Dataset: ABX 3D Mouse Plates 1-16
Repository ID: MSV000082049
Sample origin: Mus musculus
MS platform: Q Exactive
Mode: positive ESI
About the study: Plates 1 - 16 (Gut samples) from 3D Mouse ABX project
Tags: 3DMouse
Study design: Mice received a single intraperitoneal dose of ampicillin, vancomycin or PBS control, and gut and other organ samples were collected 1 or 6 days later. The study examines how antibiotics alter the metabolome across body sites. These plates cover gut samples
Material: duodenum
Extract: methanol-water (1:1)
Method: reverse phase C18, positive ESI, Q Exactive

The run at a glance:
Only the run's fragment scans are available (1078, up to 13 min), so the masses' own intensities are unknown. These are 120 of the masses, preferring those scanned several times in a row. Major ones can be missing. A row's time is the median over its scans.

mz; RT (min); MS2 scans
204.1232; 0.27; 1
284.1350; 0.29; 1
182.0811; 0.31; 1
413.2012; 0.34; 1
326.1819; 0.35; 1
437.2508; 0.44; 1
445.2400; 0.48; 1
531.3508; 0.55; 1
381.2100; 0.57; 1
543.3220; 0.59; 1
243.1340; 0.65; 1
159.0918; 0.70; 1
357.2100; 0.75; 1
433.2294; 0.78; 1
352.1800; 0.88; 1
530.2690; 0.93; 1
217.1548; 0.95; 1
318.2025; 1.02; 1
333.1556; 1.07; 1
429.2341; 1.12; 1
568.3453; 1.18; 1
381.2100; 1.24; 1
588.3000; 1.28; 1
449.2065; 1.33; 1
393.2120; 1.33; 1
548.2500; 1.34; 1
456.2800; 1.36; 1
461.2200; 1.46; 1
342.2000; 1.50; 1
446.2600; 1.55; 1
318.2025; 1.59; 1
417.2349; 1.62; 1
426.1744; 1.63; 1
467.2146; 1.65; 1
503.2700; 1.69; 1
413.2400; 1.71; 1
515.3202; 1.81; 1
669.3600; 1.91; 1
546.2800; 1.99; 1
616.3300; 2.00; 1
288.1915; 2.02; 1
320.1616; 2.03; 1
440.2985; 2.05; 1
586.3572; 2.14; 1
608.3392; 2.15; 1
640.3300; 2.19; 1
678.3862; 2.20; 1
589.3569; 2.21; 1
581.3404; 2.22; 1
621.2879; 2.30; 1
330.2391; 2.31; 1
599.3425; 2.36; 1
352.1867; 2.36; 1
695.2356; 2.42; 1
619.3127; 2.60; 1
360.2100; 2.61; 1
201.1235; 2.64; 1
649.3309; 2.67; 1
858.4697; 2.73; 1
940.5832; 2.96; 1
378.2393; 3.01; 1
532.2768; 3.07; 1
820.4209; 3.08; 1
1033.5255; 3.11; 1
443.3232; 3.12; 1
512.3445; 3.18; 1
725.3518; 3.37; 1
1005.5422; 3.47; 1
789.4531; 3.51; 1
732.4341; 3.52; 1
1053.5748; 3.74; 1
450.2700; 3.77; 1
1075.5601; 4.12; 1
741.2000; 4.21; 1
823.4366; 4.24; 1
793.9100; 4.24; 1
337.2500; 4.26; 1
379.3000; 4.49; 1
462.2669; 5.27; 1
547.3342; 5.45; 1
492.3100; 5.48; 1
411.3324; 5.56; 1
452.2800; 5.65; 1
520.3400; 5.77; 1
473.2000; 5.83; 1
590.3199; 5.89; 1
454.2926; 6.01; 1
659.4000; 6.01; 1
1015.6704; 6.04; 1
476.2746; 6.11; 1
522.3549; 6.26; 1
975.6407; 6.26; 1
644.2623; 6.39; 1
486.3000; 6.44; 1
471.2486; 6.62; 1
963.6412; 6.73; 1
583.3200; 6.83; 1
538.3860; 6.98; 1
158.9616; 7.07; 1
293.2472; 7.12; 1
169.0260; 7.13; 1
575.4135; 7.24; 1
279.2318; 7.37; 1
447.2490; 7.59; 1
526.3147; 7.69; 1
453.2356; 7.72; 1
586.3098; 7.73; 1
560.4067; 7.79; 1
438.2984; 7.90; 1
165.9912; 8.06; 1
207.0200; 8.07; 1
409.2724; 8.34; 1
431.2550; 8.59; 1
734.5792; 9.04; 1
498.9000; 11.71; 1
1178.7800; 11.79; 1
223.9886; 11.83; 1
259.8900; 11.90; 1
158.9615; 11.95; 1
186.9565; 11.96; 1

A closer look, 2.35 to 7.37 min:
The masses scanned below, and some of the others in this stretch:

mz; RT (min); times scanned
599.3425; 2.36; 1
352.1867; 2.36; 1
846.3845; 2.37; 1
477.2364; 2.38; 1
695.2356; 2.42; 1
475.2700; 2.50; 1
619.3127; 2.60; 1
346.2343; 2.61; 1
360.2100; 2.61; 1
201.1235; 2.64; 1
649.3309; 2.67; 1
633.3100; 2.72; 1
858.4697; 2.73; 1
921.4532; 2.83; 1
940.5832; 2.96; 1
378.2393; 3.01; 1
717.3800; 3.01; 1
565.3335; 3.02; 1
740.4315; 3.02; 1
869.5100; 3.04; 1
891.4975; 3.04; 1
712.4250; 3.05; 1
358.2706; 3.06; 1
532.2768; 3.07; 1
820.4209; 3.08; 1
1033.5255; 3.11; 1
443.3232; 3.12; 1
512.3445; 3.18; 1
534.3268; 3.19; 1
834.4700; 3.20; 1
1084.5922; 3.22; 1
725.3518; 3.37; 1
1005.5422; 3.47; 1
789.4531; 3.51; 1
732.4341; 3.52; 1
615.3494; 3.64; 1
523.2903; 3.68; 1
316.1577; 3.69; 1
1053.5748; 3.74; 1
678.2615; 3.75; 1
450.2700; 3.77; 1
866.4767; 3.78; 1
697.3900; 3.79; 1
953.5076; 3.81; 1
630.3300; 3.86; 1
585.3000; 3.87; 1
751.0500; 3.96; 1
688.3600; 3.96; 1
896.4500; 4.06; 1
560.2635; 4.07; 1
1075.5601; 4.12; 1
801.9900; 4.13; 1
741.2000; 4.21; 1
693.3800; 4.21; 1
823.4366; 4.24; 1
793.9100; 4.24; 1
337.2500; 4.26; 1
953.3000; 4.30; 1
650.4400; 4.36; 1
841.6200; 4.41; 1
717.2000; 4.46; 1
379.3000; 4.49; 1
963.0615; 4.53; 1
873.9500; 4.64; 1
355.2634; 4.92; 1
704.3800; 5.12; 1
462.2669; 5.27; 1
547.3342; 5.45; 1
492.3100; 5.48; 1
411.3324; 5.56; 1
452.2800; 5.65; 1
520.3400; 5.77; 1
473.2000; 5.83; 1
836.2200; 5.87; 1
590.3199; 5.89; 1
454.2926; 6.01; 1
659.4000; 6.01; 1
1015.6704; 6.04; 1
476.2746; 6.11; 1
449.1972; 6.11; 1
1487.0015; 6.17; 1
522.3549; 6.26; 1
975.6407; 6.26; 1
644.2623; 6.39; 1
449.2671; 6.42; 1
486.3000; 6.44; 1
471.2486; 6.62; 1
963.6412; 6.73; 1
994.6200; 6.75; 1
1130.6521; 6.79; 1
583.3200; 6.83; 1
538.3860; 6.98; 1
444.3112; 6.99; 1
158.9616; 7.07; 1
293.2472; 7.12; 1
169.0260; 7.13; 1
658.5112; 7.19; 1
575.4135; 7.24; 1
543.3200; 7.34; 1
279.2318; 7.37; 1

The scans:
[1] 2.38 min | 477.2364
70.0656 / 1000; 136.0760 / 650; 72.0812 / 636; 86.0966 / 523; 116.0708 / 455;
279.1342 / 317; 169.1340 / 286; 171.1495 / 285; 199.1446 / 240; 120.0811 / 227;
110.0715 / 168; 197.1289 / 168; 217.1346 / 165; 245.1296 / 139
Ion C20H37N4O7S+, likely [M+H]+ of C20H36N4O7S; structure open. A better scan would help confirm this.
Peak assignments: m/z 70.0656 C4H8N+ | m/z 72.0812 C4H10N+ | m/z 86.0966 C5H12N+ | m/z 110.0715 C5H8N3+ | m/z 116.0708 C5H10NO2+ | m/z 120.0811 C8H10N+ | m/z 136.0760 C8H10NO+ | m/z 169.1340 C9H17N2O+ | m/z 171.1495 C9H19N2O+ | m/z 197.1289 C10H17N2O2+ | m/z 199.1446 C10H19N2O2+ | m/z 217.1346 C13H17N2O+ | m/z 245.1296 C14H17N2O2+ | m/z 279.1342 C14H19N2O4+

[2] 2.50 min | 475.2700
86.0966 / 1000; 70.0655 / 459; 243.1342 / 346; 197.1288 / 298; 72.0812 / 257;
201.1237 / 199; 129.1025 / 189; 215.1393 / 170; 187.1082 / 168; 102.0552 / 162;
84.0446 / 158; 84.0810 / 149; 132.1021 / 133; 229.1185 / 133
Fragments with one fitting formula: 132.1021 C6H14NO2+, 102.0552 C4H8NO2+, 86.0966 C5H12N+, 84.0810 C5H10N+, 84.0446 C4H6NO+, 72.0812 C4H10N+, 70.0655 C4H8N+. Often a marker: 86.0966 (leucine or isoleucine immonium), 84.0446 (glutamate or glutamine fragment), 70.0655 (proline immonium); isomers are possible. No confident formula. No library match.

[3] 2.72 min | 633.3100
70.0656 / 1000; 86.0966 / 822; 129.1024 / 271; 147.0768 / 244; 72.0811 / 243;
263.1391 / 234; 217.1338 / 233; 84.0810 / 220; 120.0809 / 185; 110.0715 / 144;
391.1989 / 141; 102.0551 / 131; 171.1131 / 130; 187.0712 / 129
Fragments with one fitting formula: 171.1131 C8H15N2O2+, 147.0768 C5H11N2O3+, 120.0809 C8H10N+, 110.0715 C5H8N3+, 102.0551 C4H8NO2+, 86.0966 C5H12N+, 84.0810 C5H10N+, 72.0811 C4H10N+, 70.0656 C4H8N+. Often a marker: 120.0809 (phenylalanine immonium), 86.0966 (leucine or isoleucine immonium), 84.0810 (lysine or pipecolate immonium); isomers are possible. No confident formula. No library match.

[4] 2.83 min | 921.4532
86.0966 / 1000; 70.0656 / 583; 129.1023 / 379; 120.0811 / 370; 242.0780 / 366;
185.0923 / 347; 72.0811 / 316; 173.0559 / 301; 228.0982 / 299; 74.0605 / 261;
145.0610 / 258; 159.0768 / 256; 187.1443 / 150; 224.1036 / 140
Fragments with one fitting formula: 173.0559 C6H9N2O4+, 159.0768 C6H11N2O3+, 145.0610 C5H9N2O3+, 120.0811 C8H10N+, 86.0966 C5H12N+, 74.0605 C3H8NO+, 72.0811 C4H10N+, 70.0656 C4H8N+. Often a marker: 120.0811 (phenylalanine immonium), 86.0966 (leucine or isoleucine immonium), 70.0656 (proline immonium); isomers are possible. No confident formula. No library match.

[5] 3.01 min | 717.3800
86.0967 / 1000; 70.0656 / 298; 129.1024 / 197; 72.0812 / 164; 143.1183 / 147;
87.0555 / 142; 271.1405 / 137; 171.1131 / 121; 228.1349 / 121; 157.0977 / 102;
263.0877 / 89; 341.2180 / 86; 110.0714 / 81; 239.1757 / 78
Fragments with one fitting formula: 171.1131 C8H15N2O2+, 157.0977 C7H13N2O2+, 143.1183 C7H15N2O+, 110.0714 C5H8N3+, 87.0555 C3H7N2O+, 86.0967 C5H12N+, 72.0812 C4H10N+, 70.0656 C4H8N+. Often a marker: 86.0967 (leucine or isoleucine immonium), 70.0656 (proline immonium); isomers are possible. No confident formula. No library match.

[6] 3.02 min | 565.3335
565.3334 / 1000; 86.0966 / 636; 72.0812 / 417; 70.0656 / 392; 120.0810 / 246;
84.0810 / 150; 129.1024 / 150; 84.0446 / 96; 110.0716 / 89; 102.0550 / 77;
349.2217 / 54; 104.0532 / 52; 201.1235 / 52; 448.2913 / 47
Fragments with one fitting formula: 120.0810 C8H10N+, 110.0716 C5H8N3+, 102.0550 C4H8NO2+, 86.0966 C5H12N+, 84.0810 C5H10N+, 84.0446 C4H6NO+, 72.0812 C4H10N+, 70.0656 C4H8N+. Often a marker: 120.0810 (phenylalanine immonium), 86.0966 (leucine or isoleucine immonium), 84.0810 (lysine or pipecolate immonium); isomers are possible. Candidate ion formulas, none certain: C27H45N6O7+ 0.08. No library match.

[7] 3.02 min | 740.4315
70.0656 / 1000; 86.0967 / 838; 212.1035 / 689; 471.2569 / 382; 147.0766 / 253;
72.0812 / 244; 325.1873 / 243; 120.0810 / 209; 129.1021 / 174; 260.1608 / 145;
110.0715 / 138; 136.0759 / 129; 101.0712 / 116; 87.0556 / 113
Fragments with one fitting formula: 147.0766 C5H11N2O3+, 136.0759 C8H10NO+, 120.0810 C8H10N+, 110.0715 C5H8N3+, 101.0712 C4H9N2O+, 87.0556 C3H7N2O+, 86.0967 C5H12N+, 72.0812 C4H10N+, 70.0656 C4H8N+. Often a marker: 120.0810 (phenylalanine immonium), 86.0967 (leucine or isoleucine immonium), 70.0656 (proline immonium); isomers are possible. No confident formula. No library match.

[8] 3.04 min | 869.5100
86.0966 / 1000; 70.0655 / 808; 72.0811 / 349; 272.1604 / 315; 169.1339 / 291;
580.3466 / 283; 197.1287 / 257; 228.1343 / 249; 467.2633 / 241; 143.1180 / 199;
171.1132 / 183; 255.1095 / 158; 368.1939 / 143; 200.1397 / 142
Fragments with one fitting formula: 171.1132 C8H15N2O2+, 169.1339 C9H17N2O+, 143.1180 C7H15N2O+, 86.0966 C5H12N+, 72.0811 C4H10N+, 70.0655 C4H8N+. Often a marker: 86.0966 (leucine or isoleucine immonium), 70.0655 (proline immonium); isomers are possible. No confident formula. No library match.

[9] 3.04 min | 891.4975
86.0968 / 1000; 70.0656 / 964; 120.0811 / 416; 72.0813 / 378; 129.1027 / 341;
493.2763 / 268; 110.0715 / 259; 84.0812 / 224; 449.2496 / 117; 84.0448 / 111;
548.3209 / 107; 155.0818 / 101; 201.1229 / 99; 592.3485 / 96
Tentative composition C44H68N8NaO10+. Another ion of the same compound would help confirm this.
Peak assignments: m/z 70.0656 C4H8N+ | m/z 72.0813 C4H10N+ | m/z 84.0448 C4H6NO+ | m/z 84.0812 C5H10N+ | m/z 86.0968 C5H12N+ | m/z 110.0715 C5H8N3+ | m/z 120.0811 C8H10N+ | m/z 155.0818 C7H11N2O2+ | m/z 201.1229 C9H17N2O3+

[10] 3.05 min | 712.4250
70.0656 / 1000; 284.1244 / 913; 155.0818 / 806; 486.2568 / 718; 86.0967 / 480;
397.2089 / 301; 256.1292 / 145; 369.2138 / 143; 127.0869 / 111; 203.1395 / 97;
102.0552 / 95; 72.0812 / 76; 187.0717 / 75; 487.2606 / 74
Ion C33H58N7O10+, likely [M+H]+ of C33H57N7O10; structure open.
Peak assignments: m/z 70.0656 C4H8N+ | m/z 72.0812 C4H10N+ | m/z 86.0967 C5H12N+ | m/z 102.0552 C4H8NO2+ | m/z 127.0869 C6H11N2O+ | m/z 155.0818 C7H11N2O2+ | m/z 187.0717 C7H11N2O4+ | m/z 203.1395 C9H19N2O3+ | m/z 256.1292 C11H18N3O4+ | m/z 284.1244 C12H18N3O5+ | m/z 486.2568 C21H36N5O8+

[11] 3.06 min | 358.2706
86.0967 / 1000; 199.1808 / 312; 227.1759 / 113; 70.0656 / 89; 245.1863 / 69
Ion C18H36N3O4+, likely [M+H]+ of C18H35N3O4; structure open.
Peak assignments: m/z 70.0656 C4H8N+ | m/z 86.0967 C5H12N+ | m/z 199.1808 C11H23N2O+ | m/z 227.1759 C12H23N2O2+ | m/z 245.1863 C12H25N2O3+
Ranked candidates for C18H35N3O4 [M+H]+: Leu-leu-leu, CC(C)CC(N)C(=O)NC(CC(C)C)C(=O)NC(CC(C)C)C(=O)O 0.15 | Ile-Ile-Ile, CCC(C)C(N)C(=O)NC(C(=O)NC(C(=O)O)C(C)CC)C(C)CC 0.04 | something else 0.81

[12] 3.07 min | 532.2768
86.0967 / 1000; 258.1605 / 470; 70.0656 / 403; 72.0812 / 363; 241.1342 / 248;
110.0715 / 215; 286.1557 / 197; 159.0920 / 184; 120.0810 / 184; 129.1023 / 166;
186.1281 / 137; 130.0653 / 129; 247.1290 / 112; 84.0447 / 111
Tentative composition C26H38N5O7+.
Peak assignments: m/z 70.0656 C4H8N+ | m/z 72.0812 C4H10N+ | m/z 84.0447 C4H6NO+ | m/z 86.0967 C5H12N+ | m/z 110.0715 C5H8N3+ | m/z 120.0810 C8H10N+ | m/z 130.0653 C9H8N+ | m/z 159.0920 C10H11N2+ | m/z 186.1281 C13H16N+ | m/z 241.1342 C15H17N2O+ | m/z 247.1290 C10H19N2O5+ | m/z 258.1605 C15H20N3O+ | m/z 286.1557 C16H20N3O2+

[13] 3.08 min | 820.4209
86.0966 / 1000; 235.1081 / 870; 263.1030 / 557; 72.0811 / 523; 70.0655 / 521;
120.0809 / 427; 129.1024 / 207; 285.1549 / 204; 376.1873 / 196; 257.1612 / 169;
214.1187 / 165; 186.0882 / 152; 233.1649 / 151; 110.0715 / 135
Fragments with one fitting formula: 120.0809 C8H10N+, 110.0715 C5H8N3+, 86.0966 C5H12N+, 72.0811 C4H10N+, 70.0655 C4H8N+. Often a marker: 120.0809 (phenylalanine immonium), 86.0966 (leucine or isoleucine immonium), 70.0655 (proline immonium); isomers are possible. No confident formula. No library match.

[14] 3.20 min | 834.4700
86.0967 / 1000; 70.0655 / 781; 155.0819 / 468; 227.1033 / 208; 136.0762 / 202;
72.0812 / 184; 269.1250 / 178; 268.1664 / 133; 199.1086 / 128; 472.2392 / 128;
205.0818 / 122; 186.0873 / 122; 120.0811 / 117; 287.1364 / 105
Fragments with one fitting formula: 155.0819 C7H11N2O2+, 136.0762 C8H10NO+, 120.0811 C8H10N+, 86.0967 C5H12N+, 72.0812 C4H10N+, 70.0655 C4H8N+. Often a marker: 136.0762 (tyrosine immonium), 86.0967 (leucine or isoleucine immonium), 70.0655 (proline immonium); isomers are possible. No confident formula. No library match.

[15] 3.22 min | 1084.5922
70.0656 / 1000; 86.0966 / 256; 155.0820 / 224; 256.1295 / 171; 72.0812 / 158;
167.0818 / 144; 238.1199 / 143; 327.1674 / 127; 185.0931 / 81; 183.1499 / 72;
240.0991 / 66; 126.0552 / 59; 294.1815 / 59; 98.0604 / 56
Fragments with one fitting formula: 167.0818 C8H11N2O2+, 155.0820 C7H11N2O2+, 126.0552 C6H8NO2+, 98.0604 C5H8NO+, 86.0966 C5H12N+, 72.0812 C4H10N+, 70.0656 C4H8N+. Often a marker: 86.0966 (leucine or isoleucine immonium), 70.0656 (proline immonium); isomers are possible. No confident formula. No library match.

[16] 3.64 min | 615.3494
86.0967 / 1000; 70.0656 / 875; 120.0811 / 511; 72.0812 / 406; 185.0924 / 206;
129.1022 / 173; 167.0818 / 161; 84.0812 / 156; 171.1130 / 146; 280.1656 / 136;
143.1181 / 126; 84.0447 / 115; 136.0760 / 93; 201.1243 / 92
Tentative composition C31H47N6O7+.
Peak assignments: m/z 70.0656 C4H8N+ | m/z 72.0812 C4H10N+ | m/z 84.0447 C4H6NO+ | m/z 84.0812 C5H10N+ | m/z 86.0967 C5H12N+ | m/z 120.0811 C8H10N+ | m/z 136.0760 C8H10NO+ | m/z 143.1181 C7H15N2O+ | m/z 167.0818 C8H11N2O2+ | m/z 171.1130 C8H15N2O2+ | m/z 185.0924 C8H13N2O3+ | m/z 201.1243 C9H17N2O3+ | m/z 280.1656 C14H22N3O3+

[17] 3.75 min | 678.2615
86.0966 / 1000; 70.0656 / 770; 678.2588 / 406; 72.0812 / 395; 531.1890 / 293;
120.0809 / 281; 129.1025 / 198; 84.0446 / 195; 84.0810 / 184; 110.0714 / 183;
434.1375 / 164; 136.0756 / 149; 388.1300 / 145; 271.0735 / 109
Fragments with one fitting formula: 120.0809 C8H10N+, 110.0714 C5H8N3+, 86.0966 C5H12N+, 84.0810 C5H10N+, 84.0446 C4H6NO+, 72.0812 C4H10N+, 70.0656 C4H8N+. Often a marker: 120.0809 (phenylalanine immonium), 110.0714 (histidine immonium), 86.0966 (leucine or isoleucine immonium); isomers are possible. No confident formula. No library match.

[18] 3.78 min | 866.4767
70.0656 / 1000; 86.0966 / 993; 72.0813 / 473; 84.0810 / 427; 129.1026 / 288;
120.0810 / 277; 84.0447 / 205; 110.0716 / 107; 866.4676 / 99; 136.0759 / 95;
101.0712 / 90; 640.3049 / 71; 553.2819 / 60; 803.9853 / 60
Tentative composition C43H64N9O10+. Another ion of the same compound would help confirm this.
Peak assignments: m/z 70.0656 C4H8N+ | m/z 72.0813 C4H10N+ | m/z 84.0447 C4H6NO+ | m/z 84.0810 C5H10N+ | m/z 86.0966 C5H12N+ | m/z 101.0712 C4H9N2O+ | m/z 110.0716 C5H8N3+ | m/z 120.0810 C8H10N+ | m/z 136.0759 C8H10NO+ | m/z 640.3049 C26H42N9O10+

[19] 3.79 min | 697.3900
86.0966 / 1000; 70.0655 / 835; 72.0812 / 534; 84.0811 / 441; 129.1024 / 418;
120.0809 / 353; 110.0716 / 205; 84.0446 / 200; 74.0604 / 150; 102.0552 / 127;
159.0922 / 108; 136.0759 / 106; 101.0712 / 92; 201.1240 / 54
Fragments with one fitting formula: 159.0922 C10H11N2+, 136.0759 C8H10NO+, 120.0809 C8H10N+, 110.0716 C5H8N3+, 102.0552 C4H8NO2+, 101.0712 C4H9N2O+, 86.0966 C5H12N+, 84.0811 C5H10N+, 84.0446 C4H6NO+, 74.0604 C3H8NO+, 72.0812 C4H10N+, 70.0655 C4H8N+. Often a marker: 120.0809 (phenylalanine immonium), 110.0716 (histidine immonium), 86.0966 (leucine or isoleucine immonium); isomers are possible. Candidate ion formulas, none certain: C35H57N2O12+ 0.16. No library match.

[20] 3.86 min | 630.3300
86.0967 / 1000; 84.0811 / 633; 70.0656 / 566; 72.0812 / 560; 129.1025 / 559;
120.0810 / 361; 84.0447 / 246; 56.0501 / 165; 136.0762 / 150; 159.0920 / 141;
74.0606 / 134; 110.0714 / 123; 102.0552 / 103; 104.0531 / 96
Fragments with one fitting formula: 159.0920 C10H11N2+, 136.0762 C8H10NO+, 120.0810 C8H10N+, 110.0714 C5H8N3+, 102.0552 C4H8NO2+, 86.0967 C5H12N+, 84.0811 C5H10N+, 84.0447 C4H6NO+, 74.0606 C3H8NO+, 72.0812 C4H10N+, 70.0656 C4H8N+, 56.0501 C3H6N+. Often a marker: 136.0762 (tyrosine immonium), 120.0810 (phenylalanine immonium), 86.0967 (leucine or isoleucine immonium); isomers are possible. No confident formula. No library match.

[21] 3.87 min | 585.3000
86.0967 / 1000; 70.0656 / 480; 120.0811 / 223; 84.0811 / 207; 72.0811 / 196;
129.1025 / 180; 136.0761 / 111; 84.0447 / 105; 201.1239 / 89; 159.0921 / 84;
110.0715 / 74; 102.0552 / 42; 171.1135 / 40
Fragments with one fitting formula: 159.0921 C10H11N2+, 136.0761 C8H10NO+, 120.0811 C8H10N+, 110.0715 C5H8N3+, 86.0967 C5H12N+, 84.0811 C5H10N+, 84.0447 C4H6NO+, 72.0811 C4H10N+, 70.0656 C4H8N+. Often a marker: 120.0811 (phenylalanine immonium), 86.0967 (leucine or isoleucine immonium), 84.0811 (lysine or pipecolate immonium); isomers are possible. No confident formula. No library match.

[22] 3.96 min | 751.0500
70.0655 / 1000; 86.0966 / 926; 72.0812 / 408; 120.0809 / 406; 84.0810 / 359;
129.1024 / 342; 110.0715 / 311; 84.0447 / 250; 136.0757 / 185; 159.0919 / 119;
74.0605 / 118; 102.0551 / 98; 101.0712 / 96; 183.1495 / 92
Fragments with one fitting formula: 159.0919 C10H11N2+, 136.0757 C8H10NO+, 120.0809 C8H10N+, 110.0715 C5H8N3+, 102.0551 C4H8NO2+, 101.0712 C4H9N2O+, 86.0966 C5H12N+, 84.0810 C5H10N+, 84.0447 C4H6NO+, 74.0605 C3H8NO+, 72.0812 C4H10N+, 70.0655 C4H8N+. Often a marker: 136.0757 (tyrosine immonium), 120.0809 (phenylalanine immonium), 110.0715 (histidine immonium); isomers are possible. No confident formula. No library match.

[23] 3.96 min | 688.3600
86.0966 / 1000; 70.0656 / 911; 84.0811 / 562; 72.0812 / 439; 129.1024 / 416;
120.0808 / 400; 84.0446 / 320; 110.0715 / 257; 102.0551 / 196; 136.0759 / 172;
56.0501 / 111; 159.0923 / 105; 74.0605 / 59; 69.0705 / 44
Fragments with one fitting formula: 159.0923 C10H11N2+, 136.0759 C8H10NO+, 120.0808 C8H10N+, 110.0715 C5H8N3+, 102.0551 C4H8NO2+, 86.0966 C5H12N+, 84.0811 C5H10N+, 84.0446 C4H6NO+, 74.0605 C3H8NO+, 72.0812 C4H10N+, 70.0656 C4H8N+, 56.0501 C3H6N+. Often a marker: 136.0759 (tyrosine immonium), 120.0808 (phenylalanine immonium), 110.0715 (histidine immonium); isomers are possible. Candidate ion formulas, none certain: C37H51N3NaO8+ 0.10. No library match.

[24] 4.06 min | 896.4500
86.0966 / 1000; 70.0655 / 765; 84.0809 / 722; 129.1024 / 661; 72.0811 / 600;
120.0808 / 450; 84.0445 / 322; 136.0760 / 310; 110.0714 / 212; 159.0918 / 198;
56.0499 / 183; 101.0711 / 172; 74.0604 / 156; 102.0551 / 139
Fragments with one fitting formula: 159.0918 C10H11N2+, 136.0760 C8H10NO+, 120.0808 C8H10N+, 110.0714 C5H8N3+, 102.0551 C4H8NO2+, 101.0711 C4H9N2O+, 86.0966 C5H12N+, 84.0809 C5H10N+, 84.0445 C4H6NO+, 74.0604 C3H8NO+, 72.0811 C4H10N+, 70.0655 C4H8N+, 56.0499 C3H6N+. Often a marker: 159.0918 (tryptophan immonium), 136.0760 (tyrosine immonium), 120.0808 (phenylalanine immonium); isomers are possible. No confident formula. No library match.

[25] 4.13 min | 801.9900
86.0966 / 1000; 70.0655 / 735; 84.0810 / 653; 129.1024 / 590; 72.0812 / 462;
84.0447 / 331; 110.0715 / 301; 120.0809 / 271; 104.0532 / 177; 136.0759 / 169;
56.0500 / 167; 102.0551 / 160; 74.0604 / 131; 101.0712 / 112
Fragments with one fitting formula: 136.0759 C8H10NO+, 120.0809 C8H10N+, 110.0715 C5H8N3+, 102.0551 C4H8NO2+, 101.0712 C4H9N2O+, 86.0966 C5H12N+, 84.0810 C5H10N+, 84.0447 C4H6NO+, 74.0604 C3H8NO+, 72.0812 C4H10N+, 70.0655 C4H8N+, 56.0500 C3H6N+. Often a marker: 136.0759 (tyrosine immonium), 120.0809 (phenylalanine immonium), 110.0715 (histidine immonium); isomers are possible. No confident formula. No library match.

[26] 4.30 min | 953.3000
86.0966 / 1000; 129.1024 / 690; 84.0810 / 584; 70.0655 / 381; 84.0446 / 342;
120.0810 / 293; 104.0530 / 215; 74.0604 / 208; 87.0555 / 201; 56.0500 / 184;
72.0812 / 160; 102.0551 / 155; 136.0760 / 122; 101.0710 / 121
Fragments with one fitting formula: 136.0760 C8H10NO+, 120.0810 C8H10N+, 102.0551 C4H8NO2+, 101.0710 C4H9N2O+, 87.0555 C3H7N2O+, 86.0966 C5H12N+, 84.0810 C5H10N+, 84.0446 C4H6NO+, 74.0604 C3H8NO+, 72.0812 C4H10N+, 70.0655 C4H8N+, 56.0500 C3H6N+. Often a marker: 120.0810 (phenylalanine immonium), 86.0966 (leucine or isoleucine immonium), 84.0810 (lysine or pipecolate immonium); isomers are possible. No confident formula. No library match.

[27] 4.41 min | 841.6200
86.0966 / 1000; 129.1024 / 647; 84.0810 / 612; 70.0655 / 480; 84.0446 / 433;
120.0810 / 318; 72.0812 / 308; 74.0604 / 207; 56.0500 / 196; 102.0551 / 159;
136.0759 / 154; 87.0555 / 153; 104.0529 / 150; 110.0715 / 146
Fragments with one fitting formula: 136.0759 C8H10NO+, 120.0810 C8H10N+, 110.0715 C5H8N3+, 102.0551 C4H8NO2+, 87.0555 C3H7N2O+, 86.0966 C5H12N+, 84.0810 C5H10N+, 84.0446 C4H6NO+, 74.0604 C3H8NO+, 72.0812 C4H10N+, 70.0655 C4H8N+, 56.0500 C3H6N+. Often a marker: 136.0759 (tyrosine immonium), 120.0810 (phenylalanine immonium), 86.0966 (leucine or isoleucine immonium); isomers are possible. No confident formula. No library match.

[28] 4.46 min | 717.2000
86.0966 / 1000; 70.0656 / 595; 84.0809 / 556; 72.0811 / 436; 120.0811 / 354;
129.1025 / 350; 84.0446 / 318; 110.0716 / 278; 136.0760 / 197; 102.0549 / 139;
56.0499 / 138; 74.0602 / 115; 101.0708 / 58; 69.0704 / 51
Fragments with one fitting formula: 136.0760 C8H10NO+, 120.0811 C8H10N+, 110.0716 C5H8N3+, 102.0549 C4H8NO2+, 101.0708 C4H9N2O+, 86.0966 C5H12N+, 84.0809 C5H10N+, 84.0446 C4H6NO+, 74.0602 C3H8NO+, 72.0811 C4H10N+, 70.0656 C4H8N+, 69.0704 C5H9+, 56.0499 C3H6N+. Often a marker: 136.0760 (tyrosine immonium), 120.0811 (phenylalanine immonium), 110.0716 (histidine immonium); isomers are possible. No confident formula. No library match.

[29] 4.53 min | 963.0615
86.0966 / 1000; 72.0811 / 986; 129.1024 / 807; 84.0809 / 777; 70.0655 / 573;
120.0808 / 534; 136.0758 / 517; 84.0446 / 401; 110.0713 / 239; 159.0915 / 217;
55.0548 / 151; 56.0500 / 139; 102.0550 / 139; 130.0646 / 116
Fragments with one fitting formula: 159.0915 C10H11N2+, 136.0758 C8H10NO+, 130.0646 C9H8N+, 120.0808 C8H10N+, 110.0713 C5H8N3+, 102.0550 C4H8NO2+, 86.0966 C5H12N+, 84.0809 C5H10N+, 84.0446 C4H6NO+, 72.0811 C4H10N+, 70.0655 C4H8N+, 56.0500 C3H6N+, 55.0548 C4H7+. Often a marker: 159.0915 (tryptophan immonium), 136.0758 (tyrosine immonium), 120.0808 (phenylalanine immonium); isomers are possible. No confident formula. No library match.

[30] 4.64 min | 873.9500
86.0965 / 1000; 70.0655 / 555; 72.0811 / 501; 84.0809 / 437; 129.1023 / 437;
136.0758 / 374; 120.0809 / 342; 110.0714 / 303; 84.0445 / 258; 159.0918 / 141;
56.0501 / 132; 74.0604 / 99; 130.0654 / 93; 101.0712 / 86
Fragments with one fitting formula: 159.0918 C10H11N2+, 136.0758 C8H10NO+, 130.0654 C9H8N+, 120.0809 C8H10N+, 110.0714 C5H8N3+, 101.0712 C4H9N2O+, 86.0965 C5H12N+, 84.0809 C5H10N+, 84.0445 C4H6NO+, 74.0604 C3H8NO+, 72.0811 C4H10N+, 70.0655 C4H8N+, 56.0501 C3H6N+. Often a marker: 136.0758 (tyrosine immonium), 120.0809 (phenylalanine immonium), 110.0714 (histidine immonium); isomers are possible. No confident formula. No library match.

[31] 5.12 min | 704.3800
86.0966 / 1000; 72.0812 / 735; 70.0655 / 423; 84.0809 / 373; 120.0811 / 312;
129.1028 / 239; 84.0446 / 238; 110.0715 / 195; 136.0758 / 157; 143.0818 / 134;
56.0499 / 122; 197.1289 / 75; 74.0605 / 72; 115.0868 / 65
Fragments with one fitting formula: 143.0818 C6H11N2O2+, 136.0758 C8H10NO+, 120.0811 C8H10N+, 115.0868 C5H11N2O+, 110.0715 C5H8N3+, 86.0966 C5H12N+, 84.0809 C5H10N+, 84.0446 C4H6NO+, 74.0605 C3H8NO+, 72.0812 C4H10N+, 70.0655 C4H8N+, 56.0499 C3H6N+. Often a marker: 136.0758 (tyrosine immonium), 120.0811 (phenylalanine immonium), 110.0715 (histidine immonium); isomers are possible. No confident formula. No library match.

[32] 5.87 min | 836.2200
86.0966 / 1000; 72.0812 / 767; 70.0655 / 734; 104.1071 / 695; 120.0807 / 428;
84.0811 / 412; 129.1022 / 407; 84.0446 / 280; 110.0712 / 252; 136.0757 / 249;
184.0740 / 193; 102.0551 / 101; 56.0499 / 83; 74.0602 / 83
Fragments with one fitting formula: 136.0757 C8H10NO+, 120.0807 C8H10N+, 110.0712 C5H8N3+, 104.1071 C5H14NO+, 102.0551 C4H8NO2+, 86.0966 C5H12N+, 84.0811 C5H10N+, 84.0446 C4H6NO+, 74.0602 C3H8NO+, 72.0812 C4H10N+, 70.0655 C4H8N+, 56.0499 C3H6N+. Often a marker: 136.0757 (tyrosine immonium), 120.0807 (phenylalanine immonium), 110.0712 (histidine immonium); isomers are possible. No confident formula. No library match.

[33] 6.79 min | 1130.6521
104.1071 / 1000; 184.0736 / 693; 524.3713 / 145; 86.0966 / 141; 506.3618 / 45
Fragments with one fitting formula: 104.1071 C5H14NO+, 86.0966 C5H12N+. Often a marker: 104.1071 (choline); isomers are possible. No confident formula. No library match.

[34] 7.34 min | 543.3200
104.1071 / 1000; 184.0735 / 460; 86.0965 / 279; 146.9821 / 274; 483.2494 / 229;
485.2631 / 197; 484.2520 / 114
Fragments with one fitting formula: 104.1071 C5H14NO+, 86.0965 C5H12N+. Often a marker: 104.1071 (choline); isomers are possible. No confident formula. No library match.

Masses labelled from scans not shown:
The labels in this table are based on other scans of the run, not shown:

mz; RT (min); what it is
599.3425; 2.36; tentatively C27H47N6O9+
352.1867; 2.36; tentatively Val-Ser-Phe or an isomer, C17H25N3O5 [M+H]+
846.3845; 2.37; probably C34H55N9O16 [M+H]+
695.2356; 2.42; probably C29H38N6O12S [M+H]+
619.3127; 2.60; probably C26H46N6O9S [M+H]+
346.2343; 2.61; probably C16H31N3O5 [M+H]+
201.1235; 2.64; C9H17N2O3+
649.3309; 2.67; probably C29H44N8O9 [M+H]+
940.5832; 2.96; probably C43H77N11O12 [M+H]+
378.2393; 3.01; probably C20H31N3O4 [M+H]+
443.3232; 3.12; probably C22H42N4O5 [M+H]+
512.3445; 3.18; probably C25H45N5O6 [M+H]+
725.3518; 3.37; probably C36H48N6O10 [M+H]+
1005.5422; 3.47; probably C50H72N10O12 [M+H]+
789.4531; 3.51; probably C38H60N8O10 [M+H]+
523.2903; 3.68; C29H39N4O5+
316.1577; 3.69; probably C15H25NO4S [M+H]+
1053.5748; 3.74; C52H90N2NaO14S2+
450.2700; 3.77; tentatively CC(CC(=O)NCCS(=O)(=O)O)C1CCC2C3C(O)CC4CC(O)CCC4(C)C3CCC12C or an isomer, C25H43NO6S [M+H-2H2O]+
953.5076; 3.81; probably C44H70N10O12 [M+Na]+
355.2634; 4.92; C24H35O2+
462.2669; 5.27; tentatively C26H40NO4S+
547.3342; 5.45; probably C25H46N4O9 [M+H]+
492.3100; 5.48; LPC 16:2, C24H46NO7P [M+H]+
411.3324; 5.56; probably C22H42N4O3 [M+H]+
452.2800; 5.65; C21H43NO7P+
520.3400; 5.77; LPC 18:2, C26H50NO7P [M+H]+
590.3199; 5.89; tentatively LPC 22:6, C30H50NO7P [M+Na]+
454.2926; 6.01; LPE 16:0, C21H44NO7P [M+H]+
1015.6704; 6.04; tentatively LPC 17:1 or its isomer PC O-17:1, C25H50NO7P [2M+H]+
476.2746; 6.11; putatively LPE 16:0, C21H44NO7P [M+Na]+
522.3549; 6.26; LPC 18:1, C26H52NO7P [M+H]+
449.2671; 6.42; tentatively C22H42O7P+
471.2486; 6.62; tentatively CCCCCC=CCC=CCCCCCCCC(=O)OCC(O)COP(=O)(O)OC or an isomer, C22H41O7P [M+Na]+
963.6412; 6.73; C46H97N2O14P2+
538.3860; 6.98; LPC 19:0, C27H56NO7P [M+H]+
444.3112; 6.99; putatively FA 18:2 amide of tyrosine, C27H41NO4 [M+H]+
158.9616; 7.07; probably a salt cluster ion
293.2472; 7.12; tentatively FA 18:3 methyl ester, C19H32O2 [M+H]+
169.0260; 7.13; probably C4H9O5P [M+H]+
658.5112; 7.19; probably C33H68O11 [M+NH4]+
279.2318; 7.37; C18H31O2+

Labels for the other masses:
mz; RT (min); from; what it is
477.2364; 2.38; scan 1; probably C20H36N4O7S [M+H]+
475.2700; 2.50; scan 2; unlabelled
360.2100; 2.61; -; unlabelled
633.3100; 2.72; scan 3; unlabelled
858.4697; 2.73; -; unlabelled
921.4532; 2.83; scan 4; unlabelled
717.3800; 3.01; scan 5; unlabelled
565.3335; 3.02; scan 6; unlabelled
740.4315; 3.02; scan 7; unlabelled
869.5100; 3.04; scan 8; unlabelled
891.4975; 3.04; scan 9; tentatively C44H68N8NaO10+
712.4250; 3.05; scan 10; probably C33H57N7O10 [M+H]+
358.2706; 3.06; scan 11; probably C18H35N3O4 [M+H]+
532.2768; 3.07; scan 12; tentatively C26H38N5O7+
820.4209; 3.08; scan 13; unlabelled
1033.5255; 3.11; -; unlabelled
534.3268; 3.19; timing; probably [M+Na]+ of the molecule that gives 512.3445 (C25H45N5O6)
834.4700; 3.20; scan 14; unlabelled
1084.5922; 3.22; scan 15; unlabelled
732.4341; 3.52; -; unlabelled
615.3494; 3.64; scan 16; tentatively C31H47N6O7+
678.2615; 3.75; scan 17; unlabelled
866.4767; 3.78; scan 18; tentatively C43H64N9O10+
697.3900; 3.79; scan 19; unlabelled
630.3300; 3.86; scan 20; unlabelled
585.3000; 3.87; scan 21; unlabelled
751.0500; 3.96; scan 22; unlabelled
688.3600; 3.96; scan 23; unlabelled
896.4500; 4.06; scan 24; unlabelled
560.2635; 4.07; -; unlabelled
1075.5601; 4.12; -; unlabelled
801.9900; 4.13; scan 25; unlabelled
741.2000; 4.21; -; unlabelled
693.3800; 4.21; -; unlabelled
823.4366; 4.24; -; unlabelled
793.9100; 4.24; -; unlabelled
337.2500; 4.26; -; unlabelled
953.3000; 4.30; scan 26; unlabelled
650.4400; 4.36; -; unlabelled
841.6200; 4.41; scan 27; unlabelled
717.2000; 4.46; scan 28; unlabelled
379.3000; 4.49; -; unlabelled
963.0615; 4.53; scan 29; unlabelled
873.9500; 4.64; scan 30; unlabelled
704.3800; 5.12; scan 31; unlabelled
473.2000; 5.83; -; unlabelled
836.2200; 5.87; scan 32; unlabelled
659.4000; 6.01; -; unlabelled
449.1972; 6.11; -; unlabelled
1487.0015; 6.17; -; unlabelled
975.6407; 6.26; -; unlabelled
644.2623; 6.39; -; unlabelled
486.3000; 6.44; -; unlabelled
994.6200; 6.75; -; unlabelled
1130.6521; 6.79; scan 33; unlabelled
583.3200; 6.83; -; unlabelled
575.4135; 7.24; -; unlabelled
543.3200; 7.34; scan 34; unlabelled

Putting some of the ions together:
- At 3.18 min, 2 masses probably come from one molecule, C25H45N5O6: 512.3445 [M+H]+ and 534.3268 [M+Na]+.